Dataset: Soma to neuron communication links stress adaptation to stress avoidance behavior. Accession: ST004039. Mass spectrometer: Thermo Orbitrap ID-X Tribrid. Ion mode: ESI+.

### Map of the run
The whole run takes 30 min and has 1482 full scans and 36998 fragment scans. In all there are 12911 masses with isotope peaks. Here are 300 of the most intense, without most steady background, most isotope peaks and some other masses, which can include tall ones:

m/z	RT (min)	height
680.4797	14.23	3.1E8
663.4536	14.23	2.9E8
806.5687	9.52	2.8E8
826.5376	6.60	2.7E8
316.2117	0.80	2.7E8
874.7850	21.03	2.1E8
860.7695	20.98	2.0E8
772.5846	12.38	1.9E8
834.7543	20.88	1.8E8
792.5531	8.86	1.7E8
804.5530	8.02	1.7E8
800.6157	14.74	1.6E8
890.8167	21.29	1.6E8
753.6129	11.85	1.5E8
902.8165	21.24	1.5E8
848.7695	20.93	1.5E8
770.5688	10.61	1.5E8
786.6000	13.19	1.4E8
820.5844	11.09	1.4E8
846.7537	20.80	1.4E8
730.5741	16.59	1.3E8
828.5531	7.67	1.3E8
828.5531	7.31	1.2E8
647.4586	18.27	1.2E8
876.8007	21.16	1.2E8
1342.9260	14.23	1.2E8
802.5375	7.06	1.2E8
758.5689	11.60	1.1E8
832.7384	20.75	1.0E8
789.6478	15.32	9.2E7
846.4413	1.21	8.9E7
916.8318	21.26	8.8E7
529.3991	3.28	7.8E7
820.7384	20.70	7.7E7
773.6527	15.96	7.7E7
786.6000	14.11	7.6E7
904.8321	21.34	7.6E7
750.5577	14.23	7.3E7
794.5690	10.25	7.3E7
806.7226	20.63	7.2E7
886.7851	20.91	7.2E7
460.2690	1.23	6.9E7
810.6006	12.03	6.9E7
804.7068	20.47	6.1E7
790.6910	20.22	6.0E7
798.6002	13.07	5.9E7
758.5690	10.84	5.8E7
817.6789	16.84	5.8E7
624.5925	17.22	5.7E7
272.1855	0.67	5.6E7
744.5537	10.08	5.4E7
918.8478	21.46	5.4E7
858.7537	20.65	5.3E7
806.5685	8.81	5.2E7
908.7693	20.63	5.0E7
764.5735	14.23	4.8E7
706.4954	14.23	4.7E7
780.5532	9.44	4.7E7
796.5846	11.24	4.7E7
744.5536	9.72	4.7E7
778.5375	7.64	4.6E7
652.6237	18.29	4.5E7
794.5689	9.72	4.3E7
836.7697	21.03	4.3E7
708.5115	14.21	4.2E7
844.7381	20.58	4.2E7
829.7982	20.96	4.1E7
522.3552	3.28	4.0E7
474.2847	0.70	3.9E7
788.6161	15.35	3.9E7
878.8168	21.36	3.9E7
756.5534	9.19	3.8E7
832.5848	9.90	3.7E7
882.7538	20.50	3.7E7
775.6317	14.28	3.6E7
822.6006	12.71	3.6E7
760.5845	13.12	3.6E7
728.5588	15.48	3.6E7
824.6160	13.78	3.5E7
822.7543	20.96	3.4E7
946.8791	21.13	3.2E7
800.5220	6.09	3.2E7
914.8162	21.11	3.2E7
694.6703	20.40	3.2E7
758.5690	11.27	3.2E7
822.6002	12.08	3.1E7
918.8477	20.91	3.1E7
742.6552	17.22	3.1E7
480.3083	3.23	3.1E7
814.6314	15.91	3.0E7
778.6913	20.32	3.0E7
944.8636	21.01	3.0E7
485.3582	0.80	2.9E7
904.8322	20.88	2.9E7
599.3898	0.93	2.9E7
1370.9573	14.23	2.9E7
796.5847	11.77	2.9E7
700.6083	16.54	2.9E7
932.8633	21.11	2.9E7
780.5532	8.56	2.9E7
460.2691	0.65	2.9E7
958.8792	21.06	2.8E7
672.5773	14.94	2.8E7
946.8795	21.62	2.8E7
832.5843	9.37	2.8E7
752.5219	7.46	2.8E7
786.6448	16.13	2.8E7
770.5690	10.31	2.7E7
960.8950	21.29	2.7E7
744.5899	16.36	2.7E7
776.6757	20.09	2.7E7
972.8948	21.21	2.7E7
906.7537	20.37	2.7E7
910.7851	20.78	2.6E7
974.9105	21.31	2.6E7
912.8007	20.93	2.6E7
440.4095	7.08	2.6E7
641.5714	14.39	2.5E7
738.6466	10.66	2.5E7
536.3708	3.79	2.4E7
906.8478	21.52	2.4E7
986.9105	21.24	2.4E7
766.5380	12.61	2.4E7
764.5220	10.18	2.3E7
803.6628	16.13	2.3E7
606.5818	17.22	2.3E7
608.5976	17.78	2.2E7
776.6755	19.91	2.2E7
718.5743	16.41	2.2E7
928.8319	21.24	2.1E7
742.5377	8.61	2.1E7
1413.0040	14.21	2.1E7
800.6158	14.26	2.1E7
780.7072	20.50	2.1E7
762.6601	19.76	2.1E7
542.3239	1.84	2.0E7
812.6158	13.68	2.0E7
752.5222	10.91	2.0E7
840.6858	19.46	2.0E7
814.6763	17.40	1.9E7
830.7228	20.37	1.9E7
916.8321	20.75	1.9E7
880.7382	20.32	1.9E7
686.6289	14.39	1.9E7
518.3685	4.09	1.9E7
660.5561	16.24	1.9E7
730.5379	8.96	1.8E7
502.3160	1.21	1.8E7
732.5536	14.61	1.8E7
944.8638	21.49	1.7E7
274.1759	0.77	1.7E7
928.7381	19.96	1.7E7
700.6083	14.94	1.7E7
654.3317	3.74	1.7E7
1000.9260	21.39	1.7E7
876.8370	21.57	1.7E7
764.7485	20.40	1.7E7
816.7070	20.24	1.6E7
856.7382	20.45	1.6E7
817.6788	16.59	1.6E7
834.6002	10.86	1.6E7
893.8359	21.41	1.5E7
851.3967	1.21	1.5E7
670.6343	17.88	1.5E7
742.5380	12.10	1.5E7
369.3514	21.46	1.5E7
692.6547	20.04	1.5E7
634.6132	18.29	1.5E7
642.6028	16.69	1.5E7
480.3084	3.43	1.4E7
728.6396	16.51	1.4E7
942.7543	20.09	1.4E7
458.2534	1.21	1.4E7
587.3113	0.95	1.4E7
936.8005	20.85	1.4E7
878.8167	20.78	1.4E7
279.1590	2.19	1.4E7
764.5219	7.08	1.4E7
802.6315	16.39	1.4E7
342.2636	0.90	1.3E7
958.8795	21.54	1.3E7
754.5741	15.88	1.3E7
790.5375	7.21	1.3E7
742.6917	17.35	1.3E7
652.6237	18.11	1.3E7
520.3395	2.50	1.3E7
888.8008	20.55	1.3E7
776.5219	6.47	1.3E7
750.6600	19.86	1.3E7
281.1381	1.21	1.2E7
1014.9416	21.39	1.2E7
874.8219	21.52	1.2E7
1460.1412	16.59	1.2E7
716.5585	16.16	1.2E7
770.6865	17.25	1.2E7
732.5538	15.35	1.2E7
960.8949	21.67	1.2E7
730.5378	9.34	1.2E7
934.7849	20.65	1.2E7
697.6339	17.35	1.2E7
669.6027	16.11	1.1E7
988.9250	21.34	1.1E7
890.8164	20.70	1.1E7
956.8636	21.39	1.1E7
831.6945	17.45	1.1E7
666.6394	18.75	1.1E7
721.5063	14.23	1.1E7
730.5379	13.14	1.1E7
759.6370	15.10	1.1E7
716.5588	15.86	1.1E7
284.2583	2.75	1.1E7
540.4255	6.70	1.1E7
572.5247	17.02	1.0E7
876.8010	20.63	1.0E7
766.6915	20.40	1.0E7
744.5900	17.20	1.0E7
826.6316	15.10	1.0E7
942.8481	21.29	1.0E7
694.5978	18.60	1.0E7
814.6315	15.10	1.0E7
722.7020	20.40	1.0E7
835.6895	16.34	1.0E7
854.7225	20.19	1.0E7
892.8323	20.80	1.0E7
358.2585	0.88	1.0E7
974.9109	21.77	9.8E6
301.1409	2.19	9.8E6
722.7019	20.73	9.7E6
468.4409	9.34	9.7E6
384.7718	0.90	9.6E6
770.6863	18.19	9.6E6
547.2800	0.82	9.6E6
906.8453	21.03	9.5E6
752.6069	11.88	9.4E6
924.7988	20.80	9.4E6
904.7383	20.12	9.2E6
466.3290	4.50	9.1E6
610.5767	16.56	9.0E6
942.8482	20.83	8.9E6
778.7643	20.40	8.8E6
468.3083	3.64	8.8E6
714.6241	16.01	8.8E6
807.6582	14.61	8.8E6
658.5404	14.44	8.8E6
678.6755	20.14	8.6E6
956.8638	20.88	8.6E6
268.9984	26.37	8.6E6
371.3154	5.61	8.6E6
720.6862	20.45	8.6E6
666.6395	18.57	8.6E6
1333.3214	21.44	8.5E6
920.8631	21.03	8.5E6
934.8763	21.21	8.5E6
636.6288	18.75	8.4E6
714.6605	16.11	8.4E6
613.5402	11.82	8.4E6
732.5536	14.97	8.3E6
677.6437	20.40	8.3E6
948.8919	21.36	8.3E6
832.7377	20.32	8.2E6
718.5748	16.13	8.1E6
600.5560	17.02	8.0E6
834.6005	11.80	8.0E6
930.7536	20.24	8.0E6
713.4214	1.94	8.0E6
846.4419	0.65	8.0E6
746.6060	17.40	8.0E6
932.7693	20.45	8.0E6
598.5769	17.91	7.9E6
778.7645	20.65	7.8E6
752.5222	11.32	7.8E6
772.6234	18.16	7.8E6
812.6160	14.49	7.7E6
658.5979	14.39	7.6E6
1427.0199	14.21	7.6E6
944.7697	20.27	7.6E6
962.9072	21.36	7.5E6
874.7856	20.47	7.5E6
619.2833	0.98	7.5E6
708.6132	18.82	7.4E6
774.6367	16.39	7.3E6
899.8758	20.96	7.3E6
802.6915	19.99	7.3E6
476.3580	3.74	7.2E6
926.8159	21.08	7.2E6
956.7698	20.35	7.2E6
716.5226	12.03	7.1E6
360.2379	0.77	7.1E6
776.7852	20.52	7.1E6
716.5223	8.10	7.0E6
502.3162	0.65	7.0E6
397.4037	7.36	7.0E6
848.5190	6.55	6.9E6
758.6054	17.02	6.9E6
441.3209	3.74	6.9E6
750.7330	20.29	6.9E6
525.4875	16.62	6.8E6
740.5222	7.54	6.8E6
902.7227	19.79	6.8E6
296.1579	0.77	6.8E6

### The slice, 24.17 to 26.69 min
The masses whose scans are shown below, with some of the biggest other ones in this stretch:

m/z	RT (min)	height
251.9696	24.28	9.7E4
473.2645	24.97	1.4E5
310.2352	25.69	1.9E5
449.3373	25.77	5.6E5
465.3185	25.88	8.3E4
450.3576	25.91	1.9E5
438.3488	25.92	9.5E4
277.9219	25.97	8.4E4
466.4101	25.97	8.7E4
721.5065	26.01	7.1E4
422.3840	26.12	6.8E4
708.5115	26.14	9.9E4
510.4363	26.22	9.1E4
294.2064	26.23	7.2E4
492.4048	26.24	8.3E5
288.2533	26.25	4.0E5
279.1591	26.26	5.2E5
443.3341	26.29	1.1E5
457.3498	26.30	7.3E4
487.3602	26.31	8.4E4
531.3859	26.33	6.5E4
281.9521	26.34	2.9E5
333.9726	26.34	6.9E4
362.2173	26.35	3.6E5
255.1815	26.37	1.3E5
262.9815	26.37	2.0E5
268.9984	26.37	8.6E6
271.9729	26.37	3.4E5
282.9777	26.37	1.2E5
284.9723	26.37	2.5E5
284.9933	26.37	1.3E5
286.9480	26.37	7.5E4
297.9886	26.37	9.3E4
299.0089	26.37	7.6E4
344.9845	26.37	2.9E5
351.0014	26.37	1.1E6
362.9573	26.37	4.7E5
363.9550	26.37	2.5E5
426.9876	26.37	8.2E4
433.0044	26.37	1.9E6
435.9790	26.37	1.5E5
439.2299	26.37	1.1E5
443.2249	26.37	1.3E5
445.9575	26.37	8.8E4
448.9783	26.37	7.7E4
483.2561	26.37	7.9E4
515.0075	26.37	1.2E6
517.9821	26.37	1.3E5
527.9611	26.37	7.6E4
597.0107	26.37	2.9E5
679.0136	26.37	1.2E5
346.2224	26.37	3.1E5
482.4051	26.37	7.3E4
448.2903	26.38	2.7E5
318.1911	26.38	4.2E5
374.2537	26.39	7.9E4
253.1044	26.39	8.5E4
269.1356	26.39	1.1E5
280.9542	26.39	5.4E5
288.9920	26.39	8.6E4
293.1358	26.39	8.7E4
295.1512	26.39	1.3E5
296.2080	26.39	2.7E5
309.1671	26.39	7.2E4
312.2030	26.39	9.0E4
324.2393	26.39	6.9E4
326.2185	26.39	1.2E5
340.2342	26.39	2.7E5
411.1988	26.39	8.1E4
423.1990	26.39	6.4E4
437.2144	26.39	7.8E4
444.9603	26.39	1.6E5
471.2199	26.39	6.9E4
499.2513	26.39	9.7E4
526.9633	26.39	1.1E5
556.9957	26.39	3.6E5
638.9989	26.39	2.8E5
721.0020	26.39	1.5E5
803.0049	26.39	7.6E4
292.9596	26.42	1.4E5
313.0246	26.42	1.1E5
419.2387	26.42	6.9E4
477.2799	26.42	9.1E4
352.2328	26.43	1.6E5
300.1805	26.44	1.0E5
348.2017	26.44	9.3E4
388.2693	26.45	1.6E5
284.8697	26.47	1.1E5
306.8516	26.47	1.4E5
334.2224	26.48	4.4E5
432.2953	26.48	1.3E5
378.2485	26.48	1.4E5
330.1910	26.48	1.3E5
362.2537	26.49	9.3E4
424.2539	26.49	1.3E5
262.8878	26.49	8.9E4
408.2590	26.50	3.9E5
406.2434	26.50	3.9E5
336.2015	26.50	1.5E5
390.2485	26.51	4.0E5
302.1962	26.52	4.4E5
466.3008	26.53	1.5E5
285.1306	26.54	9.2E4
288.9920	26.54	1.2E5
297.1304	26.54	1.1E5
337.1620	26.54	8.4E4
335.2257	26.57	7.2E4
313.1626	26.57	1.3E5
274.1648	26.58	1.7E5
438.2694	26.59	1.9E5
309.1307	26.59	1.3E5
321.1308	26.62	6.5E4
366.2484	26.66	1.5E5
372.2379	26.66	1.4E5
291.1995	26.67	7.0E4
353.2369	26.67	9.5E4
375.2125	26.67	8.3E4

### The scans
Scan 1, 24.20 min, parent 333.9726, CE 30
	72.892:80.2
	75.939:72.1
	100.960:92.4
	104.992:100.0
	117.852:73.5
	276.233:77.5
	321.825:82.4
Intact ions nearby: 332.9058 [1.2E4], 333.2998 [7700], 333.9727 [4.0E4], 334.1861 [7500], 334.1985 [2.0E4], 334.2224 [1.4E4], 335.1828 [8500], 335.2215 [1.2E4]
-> Likely inorganic or metal-containing ion. The spectrum may be mixed.

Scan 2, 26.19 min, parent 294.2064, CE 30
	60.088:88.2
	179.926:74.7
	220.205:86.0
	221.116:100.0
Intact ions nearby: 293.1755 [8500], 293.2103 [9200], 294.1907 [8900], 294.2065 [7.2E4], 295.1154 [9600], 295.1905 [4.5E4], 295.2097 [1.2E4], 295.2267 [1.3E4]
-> Ion formula C17H28NO3+; adduct and structure open.
Annotated peaks: 220.205 C15H26N+; 221.116 C13H17O3+

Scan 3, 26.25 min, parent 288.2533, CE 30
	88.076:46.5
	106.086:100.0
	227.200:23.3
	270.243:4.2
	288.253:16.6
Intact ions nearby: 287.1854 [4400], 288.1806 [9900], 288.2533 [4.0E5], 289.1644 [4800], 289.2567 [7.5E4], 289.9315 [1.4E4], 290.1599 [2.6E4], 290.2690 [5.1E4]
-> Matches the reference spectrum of Lauryl diethanolamide. Formula C16H33NO3, ion [M+H]+, structure CCCCCCCCCCCC(=O)N(CCO)CCO. Branching and double-bond position are not determined by this spectrum. Compound class: Lipids and lipid-like molecules > Fatty Acyls.
Annotated peaks: 88.076 C4H10NO+; 106.086 C4H12NO2+; 227.200 C14H27O2+; 270.243 C16H32NO2+; 288.253 C16H34NO3+ (precursor)

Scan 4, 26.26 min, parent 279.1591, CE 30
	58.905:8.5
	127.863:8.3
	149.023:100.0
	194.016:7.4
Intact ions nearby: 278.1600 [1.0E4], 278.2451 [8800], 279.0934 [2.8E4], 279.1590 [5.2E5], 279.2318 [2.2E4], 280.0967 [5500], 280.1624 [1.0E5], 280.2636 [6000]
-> Ion formula C16H23O4+; adduct and structure open. Class: Benzene and substituted derivatives.
Annotated peaks: 149.023 C8H5O3+
Candidates for C16H22O4 [M+H]+, with the chance of each: Dibutyl phthalate, CCCCOC(=O)c1ccccc1C(=O)OCCCC 26%; Octyl hydrogen phthalate, CCCCCCCCOC(=O)c1ccccc1C(=O)O 5%; Diisobutyl phthalate, CC(C)COC(=O)c1ccccc1C(=O)OCC(C)C 5%; none of these 64%

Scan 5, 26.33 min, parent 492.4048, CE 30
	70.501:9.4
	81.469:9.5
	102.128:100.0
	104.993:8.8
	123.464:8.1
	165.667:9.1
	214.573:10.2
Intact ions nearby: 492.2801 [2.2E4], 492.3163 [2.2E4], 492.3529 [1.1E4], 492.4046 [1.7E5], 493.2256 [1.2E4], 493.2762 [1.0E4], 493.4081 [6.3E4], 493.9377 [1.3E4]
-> Best ion formula, uncertain: C30H54NO4+. This scan alone may not settle the call.
Annotated peaks: 102.128 C6H16N+

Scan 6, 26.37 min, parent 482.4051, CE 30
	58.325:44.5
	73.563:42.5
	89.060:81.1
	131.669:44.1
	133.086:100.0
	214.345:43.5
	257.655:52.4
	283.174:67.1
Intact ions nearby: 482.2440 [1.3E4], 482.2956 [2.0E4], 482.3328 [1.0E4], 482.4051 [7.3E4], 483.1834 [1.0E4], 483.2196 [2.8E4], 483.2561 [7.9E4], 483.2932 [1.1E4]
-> Likely formula C25H52O7 ([M+NH4]+, ion C25H56NO7+). Class: Organooxygen compounds.
Annotated peaks: 283.174 C12H27O7+

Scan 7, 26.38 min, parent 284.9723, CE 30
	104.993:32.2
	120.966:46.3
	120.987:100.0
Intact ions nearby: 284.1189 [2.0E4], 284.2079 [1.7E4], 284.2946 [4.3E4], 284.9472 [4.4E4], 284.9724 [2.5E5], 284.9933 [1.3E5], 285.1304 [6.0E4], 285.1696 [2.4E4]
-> Likely inorganic or metal-containing ion. The spectrum may be mixed.

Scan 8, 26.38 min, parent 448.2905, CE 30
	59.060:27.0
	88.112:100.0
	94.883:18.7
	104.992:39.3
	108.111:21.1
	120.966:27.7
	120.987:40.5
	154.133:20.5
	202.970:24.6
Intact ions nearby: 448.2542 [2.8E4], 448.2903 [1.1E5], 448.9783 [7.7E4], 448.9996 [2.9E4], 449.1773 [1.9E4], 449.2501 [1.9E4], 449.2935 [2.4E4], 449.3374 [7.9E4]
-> Ion formula C22H42NO8+; adduct and structure open. This scan alone may not settle the call. Much of the strong signal is not assigned to this ion. The spectrum may be mixed.

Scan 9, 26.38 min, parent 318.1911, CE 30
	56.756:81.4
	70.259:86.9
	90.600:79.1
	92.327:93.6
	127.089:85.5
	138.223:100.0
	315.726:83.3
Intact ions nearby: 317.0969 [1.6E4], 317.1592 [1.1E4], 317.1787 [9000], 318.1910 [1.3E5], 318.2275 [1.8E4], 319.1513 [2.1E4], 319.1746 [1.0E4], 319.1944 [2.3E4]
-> Best ion formula, uncertain: C15H28NO6+. This scan alone may not settle the call. Much of the strong signal is not assigned to this ion.

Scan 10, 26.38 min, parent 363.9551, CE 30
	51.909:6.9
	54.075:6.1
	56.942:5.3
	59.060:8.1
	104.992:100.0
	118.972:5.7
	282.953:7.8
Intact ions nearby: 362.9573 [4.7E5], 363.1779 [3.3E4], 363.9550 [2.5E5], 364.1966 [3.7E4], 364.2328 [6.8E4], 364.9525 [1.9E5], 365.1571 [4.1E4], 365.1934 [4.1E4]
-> Likely salt cluster ion: C6H11NO8PNa3K+. This scan alone may not settle the call.

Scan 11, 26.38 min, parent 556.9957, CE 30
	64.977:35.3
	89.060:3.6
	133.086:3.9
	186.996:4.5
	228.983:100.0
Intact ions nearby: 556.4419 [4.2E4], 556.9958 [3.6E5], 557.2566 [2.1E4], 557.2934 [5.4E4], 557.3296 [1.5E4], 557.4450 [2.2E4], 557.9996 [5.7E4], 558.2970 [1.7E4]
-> Likely inorganic or metal-containing ion.

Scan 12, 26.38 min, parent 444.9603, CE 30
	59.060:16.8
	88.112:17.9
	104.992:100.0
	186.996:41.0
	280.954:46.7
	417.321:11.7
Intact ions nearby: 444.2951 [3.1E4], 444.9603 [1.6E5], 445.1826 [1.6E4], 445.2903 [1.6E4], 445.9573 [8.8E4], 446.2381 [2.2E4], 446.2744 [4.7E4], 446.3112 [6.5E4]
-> By mass alone: 88.112 C5H14N+, 59.060 C2H7N2+. The spectrum may be mixed.

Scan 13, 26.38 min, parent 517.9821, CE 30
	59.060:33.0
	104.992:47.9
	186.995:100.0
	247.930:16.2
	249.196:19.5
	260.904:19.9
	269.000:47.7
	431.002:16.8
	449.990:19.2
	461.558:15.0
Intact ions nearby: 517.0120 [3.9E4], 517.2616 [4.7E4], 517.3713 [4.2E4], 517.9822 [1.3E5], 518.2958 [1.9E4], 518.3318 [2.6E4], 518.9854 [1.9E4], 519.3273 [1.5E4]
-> Likely salt cluster ion: C10H15NO13Na7+. The spectrum may be mixed.

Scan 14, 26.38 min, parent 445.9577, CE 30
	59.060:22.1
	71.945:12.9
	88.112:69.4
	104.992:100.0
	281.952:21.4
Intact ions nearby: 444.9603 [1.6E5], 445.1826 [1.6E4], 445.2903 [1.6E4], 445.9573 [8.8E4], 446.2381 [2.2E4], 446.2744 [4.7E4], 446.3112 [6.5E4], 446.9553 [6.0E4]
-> By mass alone: 88.112 C5H14N+, 59.060 C2H7N2+. The spectrum may be mixed.

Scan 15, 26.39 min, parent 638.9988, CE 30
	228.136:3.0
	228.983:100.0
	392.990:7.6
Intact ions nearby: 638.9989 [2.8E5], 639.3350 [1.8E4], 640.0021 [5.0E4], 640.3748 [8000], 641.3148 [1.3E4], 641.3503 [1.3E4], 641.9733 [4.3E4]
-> Likely inorganic or metal-containing ion.

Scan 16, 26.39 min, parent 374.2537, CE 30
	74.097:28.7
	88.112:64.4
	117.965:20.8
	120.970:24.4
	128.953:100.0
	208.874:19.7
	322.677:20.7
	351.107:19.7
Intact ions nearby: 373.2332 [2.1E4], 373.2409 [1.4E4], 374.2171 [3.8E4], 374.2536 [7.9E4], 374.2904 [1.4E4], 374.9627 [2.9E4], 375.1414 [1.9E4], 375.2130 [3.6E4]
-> By mass alone: 88.112 C5H14N+, 74.097 C4H12N+. The spectrum may be mixed.

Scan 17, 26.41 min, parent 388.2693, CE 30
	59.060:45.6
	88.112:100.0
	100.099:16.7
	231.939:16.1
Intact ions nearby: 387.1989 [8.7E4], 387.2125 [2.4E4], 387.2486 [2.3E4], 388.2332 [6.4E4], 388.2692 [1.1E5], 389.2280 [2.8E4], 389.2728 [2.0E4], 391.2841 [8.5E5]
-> Best ion formula, uncertain: C20H38NO6+. This ion alone may not settle the call.
Annotated peaks: 88.112 C5H14N+

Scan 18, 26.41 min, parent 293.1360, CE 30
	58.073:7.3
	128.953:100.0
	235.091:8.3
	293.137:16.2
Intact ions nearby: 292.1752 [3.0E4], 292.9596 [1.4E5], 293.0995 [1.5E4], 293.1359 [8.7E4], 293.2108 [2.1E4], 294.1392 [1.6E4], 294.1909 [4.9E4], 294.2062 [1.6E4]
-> Best ion formula, uncertain: C14H22NaO5+. This ion alone may not settle the call. Much of the strong signal is not assigned to this ion. The spectrum may be mixed.

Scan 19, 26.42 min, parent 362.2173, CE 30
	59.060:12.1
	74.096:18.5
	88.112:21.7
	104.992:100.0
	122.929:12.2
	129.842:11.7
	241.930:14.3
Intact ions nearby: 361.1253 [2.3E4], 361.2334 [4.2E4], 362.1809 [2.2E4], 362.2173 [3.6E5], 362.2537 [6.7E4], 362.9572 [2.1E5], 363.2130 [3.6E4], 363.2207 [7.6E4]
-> By mass alone: 88.112 C5H14N+, 74.096 C4H12N+, 59.060 C2H7N2+.

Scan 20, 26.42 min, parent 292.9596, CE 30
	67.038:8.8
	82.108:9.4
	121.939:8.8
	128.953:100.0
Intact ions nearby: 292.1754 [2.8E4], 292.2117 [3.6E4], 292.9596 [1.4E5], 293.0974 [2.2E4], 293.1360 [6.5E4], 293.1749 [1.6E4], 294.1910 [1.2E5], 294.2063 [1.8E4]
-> Likely inorganic or metal-containing ion. The spectrum may be mixed.

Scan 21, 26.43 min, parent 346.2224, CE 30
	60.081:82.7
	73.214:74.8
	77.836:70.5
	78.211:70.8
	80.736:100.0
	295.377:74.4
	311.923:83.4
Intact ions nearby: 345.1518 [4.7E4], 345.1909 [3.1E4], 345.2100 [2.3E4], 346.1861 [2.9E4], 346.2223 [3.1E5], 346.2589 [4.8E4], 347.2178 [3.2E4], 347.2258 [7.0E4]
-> Best ion formula, uncertain: C17H32NO6+. This ion alone may not settle the call. Much of the strong signal is not assigned to this ion.

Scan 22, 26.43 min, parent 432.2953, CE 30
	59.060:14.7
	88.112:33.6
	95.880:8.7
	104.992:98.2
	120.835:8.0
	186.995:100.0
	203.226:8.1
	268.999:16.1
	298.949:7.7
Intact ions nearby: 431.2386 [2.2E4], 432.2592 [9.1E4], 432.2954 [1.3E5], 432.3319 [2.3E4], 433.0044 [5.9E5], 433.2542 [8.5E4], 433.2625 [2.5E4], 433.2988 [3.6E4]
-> By mass alone: 88.112 C5H14N+, 59.060 C2H7N2+. The spectrum may be mixed.

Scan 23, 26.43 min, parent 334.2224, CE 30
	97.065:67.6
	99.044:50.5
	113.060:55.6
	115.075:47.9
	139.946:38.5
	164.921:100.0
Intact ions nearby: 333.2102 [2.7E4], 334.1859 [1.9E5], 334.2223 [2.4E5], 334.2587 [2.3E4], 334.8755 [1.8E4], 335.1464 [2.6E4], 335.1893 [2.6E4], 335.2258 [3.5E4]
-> Ion formula C16H32NO6+; adduct and structure open. This scan alone may not settle the call. The spectrum may be mixed.
Annotated peaks: 97.065 C6H9O+; 99.044 C5H7O2+; 113.060 C6H9O2+; 115.075 C6H11O2+
Candidates for C16H28O6 [M+NH4]+, with the chance of each: CCCCOC1C(C2COC(C)(C)O2)OC2OC(C)(C)OC21 21%; none of these 79%

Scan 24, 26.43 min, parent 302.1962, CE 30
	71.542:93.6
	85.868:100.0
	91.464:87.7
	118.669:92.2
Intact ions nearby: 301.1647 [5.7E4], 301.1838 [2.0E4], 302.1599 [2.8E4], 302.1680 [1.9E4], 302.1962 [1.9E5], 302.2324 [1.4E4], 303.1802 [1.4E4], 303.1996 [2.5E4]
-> Best ion formula, uncertain: C15H28NO5+. This scan alone may not settle the call. Much of the strong signal is not assigned to this ion.

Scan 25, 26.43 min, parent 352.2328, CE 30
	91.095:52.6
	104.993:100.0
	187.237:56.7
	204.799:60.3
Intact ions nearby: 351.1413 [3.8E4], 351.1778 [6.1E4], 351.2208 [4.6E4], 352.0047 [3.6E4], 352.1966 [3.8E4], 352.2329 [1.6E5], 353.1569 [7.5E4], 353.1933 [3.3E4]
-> Best ion formula, uncertain: C16H34NO7+. This ion alone may not settle the call. Much of the strong signal is not assigned to this ion.

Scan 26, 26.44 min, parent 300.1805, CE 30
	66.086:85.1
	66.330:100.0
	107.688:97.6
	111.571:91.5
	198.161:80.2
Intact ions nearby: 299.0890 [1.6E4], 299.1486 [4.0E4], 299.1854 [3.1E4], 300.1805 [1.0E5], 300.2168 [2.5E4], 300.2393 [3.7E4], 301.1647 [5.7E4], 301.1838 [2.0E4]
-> Ion formula C15H26NO5+; adduct and structure open. This ion alone may not settle the call. Much of the strong signal is not assigned to this ion.

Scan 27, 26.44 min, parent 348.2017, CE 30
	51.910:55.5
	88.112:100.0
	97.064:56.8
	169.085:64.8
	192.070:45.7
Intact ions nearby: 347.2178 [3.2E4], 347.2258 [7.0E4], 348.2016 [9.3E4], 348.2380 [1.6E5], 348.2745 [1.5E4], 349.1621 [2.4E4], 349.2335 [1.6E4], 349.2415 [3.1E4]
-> Best ion formula, uncertain: C16H30NO7+. This ion alone may not settle the call. The spectrum may be mixed.
Annotated peaks: 88.112 C5H14N+; 97.064 C6H9O+; 169.085 C9H13O3+

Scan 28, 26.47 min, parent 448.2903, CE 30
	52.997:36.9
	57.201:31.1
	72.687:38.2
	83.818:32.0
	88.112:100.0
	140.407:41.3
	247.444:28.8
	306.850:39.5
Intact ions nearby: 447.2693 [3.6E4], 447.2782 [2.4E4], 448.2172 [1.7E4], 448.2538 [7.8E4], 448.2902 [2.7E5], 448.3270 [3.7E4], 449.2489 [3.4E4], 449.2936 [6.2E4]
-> Ion formula C22H42NO8+; adduct and structure open. This scan alone may not settle the call. Much of the strong signal is not assigned to this ion.

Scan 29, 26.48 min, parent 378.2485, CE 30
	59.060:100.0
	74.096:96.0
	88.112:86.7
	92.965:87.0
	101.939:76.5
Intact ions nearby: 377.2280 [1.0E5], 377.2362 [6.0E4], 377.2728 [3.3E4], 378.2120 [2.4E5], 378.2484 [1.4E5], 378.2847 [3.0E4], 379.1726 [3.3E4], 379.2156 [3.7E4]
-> Best ion formula, uncertain: C18H36NO7+. This ion alone may not settle the call. Much of the strong signal is not assigned to this ion. The spectrum may be mixed.

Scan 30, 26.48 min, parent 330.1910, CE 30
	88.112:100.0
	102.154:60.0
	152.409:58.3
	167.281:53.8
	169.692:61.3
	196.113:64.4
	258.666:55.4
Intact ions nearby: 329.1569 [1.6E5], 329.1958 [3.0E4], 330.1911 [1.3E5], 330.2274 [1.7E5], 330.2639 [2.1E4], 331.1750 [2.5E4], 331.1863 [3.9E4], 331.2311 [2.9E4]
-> Ion formula C16H28NO6+; adduct and structure open. This scan alone may not settle the call. Much of the strong signal is not assigned to this ion. The spectrum may be mixed.

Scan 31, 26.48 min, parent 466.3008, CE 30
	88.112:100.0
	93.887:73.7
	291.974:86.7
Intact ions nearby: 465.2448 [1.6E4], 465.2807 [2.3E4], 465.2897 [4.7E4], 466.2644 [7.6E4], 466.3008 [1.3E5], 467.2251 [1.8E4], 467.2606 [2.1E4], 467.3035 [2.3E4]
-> Best ion formula, uncertain: C22H44NO9+. This ion alone may not settle the call. Much of the strong signal is not assigned to this ion.

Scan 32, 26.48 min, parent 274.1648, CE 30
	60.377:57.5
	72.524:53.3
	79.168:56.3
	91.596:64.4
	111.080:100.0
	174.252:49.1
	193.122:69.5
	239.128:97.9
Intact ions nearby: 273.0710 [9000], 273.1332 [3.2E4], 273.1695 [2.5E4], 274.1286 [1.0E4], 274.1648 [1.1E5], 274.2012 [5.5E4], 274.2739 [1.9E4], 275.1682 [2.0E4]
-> Ion formula C13H24NO5+; adduct and structure open. Much of the strong signal is not assigned to this ion.

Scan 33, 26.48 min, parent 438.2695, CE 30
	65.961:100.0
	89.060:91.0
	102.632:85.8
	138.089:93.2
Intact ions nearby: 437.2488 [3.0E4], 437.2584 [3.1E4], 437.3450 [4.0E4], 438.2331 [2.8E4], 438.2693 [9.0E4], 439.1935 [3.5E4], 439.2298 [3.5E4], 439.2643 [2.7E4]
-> Best ion formula, uncertain: C20H40NO9+. This ion alone may not settle the call. Much of the strong signal is not assigned to this ion.

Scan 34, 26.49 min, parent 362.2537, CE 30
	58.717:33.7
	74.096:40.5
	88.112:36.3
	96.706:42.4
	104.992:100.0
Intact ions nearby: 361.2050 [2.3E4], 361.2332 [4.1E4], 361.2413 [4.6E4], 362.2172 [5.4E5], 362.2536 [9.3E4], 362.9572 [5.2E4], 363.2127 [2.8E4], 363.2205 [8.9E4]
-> Best ion formula, uncertain: C18H36NO6+. This ion alone may not settle the call. Much of the strong signal is not assigned to this ion. The spectrum may be mixed.

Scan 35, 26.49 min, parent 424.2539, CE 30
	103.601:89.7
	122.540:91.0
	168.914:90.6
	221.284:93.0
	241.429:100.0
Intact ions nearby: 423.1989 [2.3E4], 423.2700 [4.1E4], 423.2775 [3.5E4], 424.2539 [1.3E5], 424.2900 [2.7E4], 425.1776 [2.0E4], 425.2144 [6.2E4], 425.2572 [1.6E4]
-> Best ion formula, uncertain: C19H38NO9+. This ion alone may not settle the call. Much of the strong signal is not assigned to this ion.

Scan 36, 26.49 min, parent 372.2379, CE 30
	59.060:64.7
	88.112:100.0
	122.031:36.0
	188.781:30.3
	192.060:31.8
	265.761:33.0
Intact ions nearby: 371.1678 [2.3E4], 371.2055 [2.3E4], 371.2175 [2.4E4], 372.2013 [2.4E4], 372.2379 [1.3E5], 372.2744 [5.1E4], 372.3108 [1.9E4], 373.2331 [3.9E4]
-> Best ion formula, uncertain: C19H34NO6+. This ion alone may not settle the call. Much of the strong signal is not assigned to this ion.

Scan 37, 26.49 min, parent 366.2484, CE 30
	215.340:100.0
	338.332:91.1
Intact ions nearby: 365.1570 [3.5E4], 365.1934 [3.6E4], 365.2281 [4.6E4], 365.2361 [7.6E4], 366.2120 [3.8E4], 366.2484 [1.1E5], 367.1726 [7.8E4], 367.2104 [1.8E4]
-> Best ion formula, uncertain: C17H36NO7+. This ion alone may not settle the call. Much of the strong signal is not assigned to this ion.

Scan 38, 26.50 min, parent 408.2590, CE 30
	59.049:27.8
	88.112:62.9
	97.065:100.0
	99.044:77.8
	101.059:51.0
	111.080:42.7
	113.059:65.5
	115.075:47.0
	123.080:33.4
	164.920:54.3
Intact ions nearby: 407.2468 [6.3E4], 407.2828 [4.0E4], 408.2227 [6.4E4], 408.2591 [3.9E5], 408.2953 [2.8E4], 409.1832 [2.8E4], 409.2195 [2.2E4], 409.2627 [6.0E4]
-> Best ion formula, uncertain: C19H38NO8+.
Annotated peaks: 59.049 C3H7O+; 97.065 C6H9O+; 99.044 C5H7O2+; 101.059 C5H9O2+; 111.080 C7H11O+; 113.059 C6H9O2+; 115.075 C6H11O2+; 123.080 C8H11O+

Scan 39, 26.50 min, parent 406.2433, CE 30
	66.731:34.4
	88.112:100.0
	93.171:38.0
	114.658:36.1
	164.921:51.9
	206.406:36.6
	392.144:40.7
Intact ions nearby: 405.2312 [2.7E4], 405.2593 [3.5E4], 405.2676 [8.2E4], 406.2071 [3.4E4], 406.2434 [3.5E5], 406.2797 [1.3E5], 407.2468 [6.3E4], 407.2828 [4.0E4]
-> Best ion formula, uncertain: C19H36NO8+. This scan alone may not settle the call. Much of the strong signal is not assigned to this ion.

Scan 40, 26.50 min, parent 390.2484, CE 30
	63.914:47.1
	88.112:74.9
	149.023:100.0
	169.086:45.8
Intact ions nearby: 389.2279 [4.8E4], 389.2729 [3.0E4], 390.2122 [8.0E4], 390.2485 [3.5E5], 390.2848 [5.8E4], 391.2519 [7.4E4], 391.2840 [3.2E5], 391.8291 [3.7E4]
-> Best ion formula, uncertain: C19H36NO7+. This scan alone may not settle the call.
Annotated peaks: 88.112 C5H14N+; 149.023 C8H5O3+; 169.086 C9H13O3+

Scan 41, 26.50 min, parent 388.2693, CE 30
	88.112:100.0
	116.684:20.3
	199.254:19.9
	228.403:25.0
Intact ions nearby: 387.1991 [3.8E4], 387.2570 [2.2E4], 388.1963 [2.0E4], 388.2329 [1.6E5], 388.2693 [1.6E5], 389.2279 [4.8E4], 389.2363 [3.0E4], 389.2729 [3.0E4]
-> Best ion formula, uncertain: C20H38NO6+. This scan alone may not settle the call. The spectrum may be mixed.
Annotated peaks: 88.112 C5H14N+

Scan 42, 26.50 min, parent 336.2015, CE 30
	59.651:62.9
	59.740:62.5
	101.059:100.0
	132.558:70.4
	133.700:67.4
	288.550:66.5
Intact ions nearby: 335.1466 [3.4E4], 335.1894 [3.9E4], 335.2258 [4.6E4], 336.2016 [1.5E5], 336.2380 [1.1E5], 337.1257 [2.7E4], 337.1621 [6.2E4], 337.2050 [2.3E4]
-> Ion formula C15H30NO7+; adduct and structure open. This ion alone may not settle the call. Much of the strong signal is not assigned to this ion.

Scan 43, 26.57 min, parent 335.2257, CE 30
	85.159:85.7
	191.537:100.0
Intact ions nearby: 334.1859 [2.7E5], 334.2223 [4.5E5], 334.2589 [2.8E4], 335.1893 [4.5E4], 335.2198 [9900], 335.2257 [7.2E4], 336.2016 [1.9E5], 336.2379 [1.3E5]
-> Best ion formula, uncertain: C16H32NO6+. What was isolated is the M+1 isotope of that ion. The spectrum may be mixed.

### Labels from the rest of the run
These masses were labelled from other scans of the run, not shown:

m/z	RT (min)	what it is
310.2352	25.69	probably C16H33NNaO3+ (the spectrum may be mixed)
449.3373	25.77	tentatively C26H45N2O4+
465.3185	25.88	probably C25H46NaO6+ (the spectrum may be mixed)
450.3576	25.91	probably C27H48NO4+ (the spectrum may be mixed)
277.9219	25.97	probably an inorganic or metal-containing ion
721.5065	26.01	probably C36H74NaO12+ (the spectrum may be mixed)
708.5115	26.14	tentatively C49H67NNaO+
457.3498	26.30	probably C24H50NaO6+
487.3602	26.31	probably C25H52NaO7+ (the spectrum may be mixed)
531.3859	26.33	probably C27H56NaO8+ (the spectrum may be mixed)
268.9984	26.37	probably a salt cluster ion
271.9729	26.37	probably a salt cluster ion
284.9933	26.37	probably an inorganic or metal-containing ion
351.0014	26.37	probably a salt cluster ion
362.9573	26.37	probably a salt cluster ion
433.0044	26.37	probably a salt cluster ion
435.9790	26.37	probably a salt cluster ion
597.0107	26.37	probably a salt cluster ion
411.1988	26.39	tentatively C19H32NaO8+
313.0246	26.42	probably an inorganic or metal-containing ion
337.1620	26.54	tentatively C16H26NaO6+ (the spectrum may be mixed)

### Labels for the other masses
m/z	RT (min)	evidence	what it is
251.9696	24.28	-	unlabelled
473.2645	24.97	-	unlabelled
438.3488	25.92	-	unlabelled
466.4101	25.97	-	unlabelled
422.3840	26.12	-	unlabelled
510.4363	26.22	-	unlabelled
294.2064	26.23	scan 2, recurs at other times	C17H28NO3+ (perhaps background, or a peak's tail)
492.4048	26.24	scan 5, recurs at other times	tentatively C30H54NO4+ (perhaps background, or a peak's tail)
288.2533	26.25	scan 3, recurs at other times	putatively Lauryl diethanolamide or an isomer, C16H33NO3 [M+H]+, usually a lab contaminant (perhaps background, or a peak's tail)
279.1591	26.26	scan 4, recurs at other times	C16H23O4+ (perhaps background, or a peak's tail)
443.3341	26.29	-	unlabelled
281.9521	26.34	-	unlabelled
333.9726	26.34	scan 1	probably an inorganic or metal-containing ion
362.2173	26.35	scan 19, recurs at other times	unlabelled (perhaps background, or a peak's tail)
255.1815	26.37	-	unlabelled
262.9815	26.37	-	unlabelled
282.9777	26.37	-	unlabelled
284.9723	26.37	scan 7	probably an inorganic or metal-containing ion
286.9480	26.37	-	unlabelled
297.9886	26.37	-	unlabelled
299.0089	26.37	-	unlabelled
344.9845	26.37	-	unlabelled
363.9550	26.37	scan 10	probably a salt cluster ion
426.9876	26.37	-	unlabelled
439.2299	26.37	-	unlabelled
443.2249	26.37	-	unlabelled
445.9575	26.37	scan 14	unlabelled
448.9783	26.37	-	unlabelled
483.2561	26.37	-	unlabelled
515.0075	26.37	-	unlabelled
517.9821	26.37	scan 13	probably a salt cluster ion
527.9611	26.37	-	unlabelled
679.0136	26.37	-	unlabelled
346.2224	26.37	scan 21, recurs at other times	tentatively C17H32NO6+ (the spectrum may be mixed) (perhaps background, or a peak's tail)
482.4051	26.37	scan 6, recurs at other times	probably C25H52O7 [M+NH4]+ (perhaps background, or a peak's tail)
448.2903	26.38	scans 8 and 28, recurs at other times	probably C22H42NO8+ (the spectrum may be mixed) (perhaps background, or a peak's tail)
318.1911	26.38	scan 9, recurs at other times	tentatively C15H28NO6+ (the spectrum may be mixed) (perhaps background, or a peak's tail)
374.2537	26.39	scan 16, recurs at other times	unlabelled (perhaps background, or a peak's tail)
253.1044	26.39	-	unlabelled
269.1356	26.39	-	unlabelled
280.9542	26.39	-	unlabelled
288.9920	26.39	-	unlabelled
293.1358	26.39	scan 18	tentatively C14H22NaO5+ (the spectrum may be mixed)
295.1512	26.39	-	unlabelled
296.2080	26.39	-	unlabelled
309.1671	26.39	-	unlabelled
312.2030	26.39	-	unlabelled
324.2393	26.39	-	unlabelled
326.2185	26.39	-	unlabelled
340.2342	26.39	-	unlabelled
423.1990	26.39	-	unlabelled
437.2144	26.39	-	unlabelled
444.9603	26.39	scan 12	unlabelled
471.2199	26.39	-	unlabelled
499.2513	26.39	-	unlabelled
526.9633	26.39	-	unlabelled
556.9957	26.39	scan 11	probably an inorganic or metal-containing ion
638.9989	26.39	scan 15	probably an inorganic or metal-containing ion
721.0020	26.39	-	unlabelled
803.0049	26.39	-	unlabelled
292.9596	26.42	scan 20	probably an inorganic or metal-containing ion
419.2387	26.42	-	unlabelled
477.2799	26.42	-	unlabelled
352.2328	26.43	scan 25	tentatively C16H34NO7+ (the spectrum may be mixed)
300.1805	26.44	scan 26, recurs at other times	probably C15H26NO5+ (the spectrum may be mixed) (perhaps background, or a peak's tail)
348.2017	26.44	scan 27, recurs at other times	tentatively C16H30NO7+ (the spectrum may be mixed) (perhaps background, or a peak's tail)
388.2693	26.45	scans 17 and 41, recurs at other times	tentatively C20H38NO6+ (perhaps background, or a peak's tail)
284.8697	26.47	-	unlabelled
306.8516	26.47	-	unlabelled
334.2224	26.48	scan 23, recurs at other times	probably C16H32NO6+ (the spectrum may be mixed) (perhaps background, or a peak's tail)
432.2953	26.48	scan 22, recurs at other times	unlabelled (perhaps background, or a peak's tail)
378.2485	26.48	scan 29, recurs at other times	tentatively C18H36NO7+ (the spectrum may be mixed) (perhaps background, or a peak's tail)
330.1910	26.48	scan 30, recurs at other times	probably C16H28NO6+ (the spectrum may be mixed) (perhaps background, or a peak's tail)
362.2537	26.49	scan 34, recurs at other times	tentatively C18H36NO6+ (the spectrum may be mixed) (perhaps background, or a peak's tail)
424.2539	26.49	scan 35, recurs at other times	tentatively C19H38NO9+ (the spectrum may be mixed) (perhaps background, or a peak's tail)
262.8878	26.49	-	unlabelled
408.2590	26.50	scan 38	tentatively C19H38NO8+
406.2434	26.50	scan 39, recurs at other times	tentatively C19H36NO8+ (the spectrum may be mixed) (perhaps background, or a peak's tail)
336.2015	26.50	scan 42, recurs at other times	probably C15H30NO7+ (the spectrum may be mixed) (perhaps background, or a peak's tail)
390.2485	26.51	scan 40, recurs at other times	tentatively C19H36NO7+ (perhaps background, or a peak's tail)
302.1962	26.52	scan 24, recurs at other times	tentatively C15H28NO5+ (the spectrum may be mixed) (perhaps background, or a peak's tail)
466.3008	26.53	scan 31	tentatively C22H44NO9+ (the spectrum may be mixed)
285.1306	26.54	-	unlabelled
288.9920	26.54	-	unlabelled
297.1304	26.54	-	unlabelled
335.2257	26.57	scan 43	perhaps an isotope peak of C16H32NO6+
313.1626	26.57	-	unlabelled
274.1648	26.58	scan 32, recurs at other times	probably C13H24NO5+ (the spectrum may be mixed) (perhaps background, or a peak's tail)
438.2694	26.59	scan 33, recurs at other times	tentatively C20H40NO9+ (the spectrum may be mixed) (perhaps background, or a peak's tail)
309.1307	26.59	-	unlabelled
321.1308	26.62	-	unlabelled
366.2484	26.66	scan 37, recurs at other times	tentatively C17H36NO7+ (the spectrum may be mixed) (perhaps background, or a peak's tail)
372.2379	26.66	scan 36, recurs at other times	tentatively C19H34NO6+ (the spectrum may be mixed) (perhaps background, or a peak's tail)
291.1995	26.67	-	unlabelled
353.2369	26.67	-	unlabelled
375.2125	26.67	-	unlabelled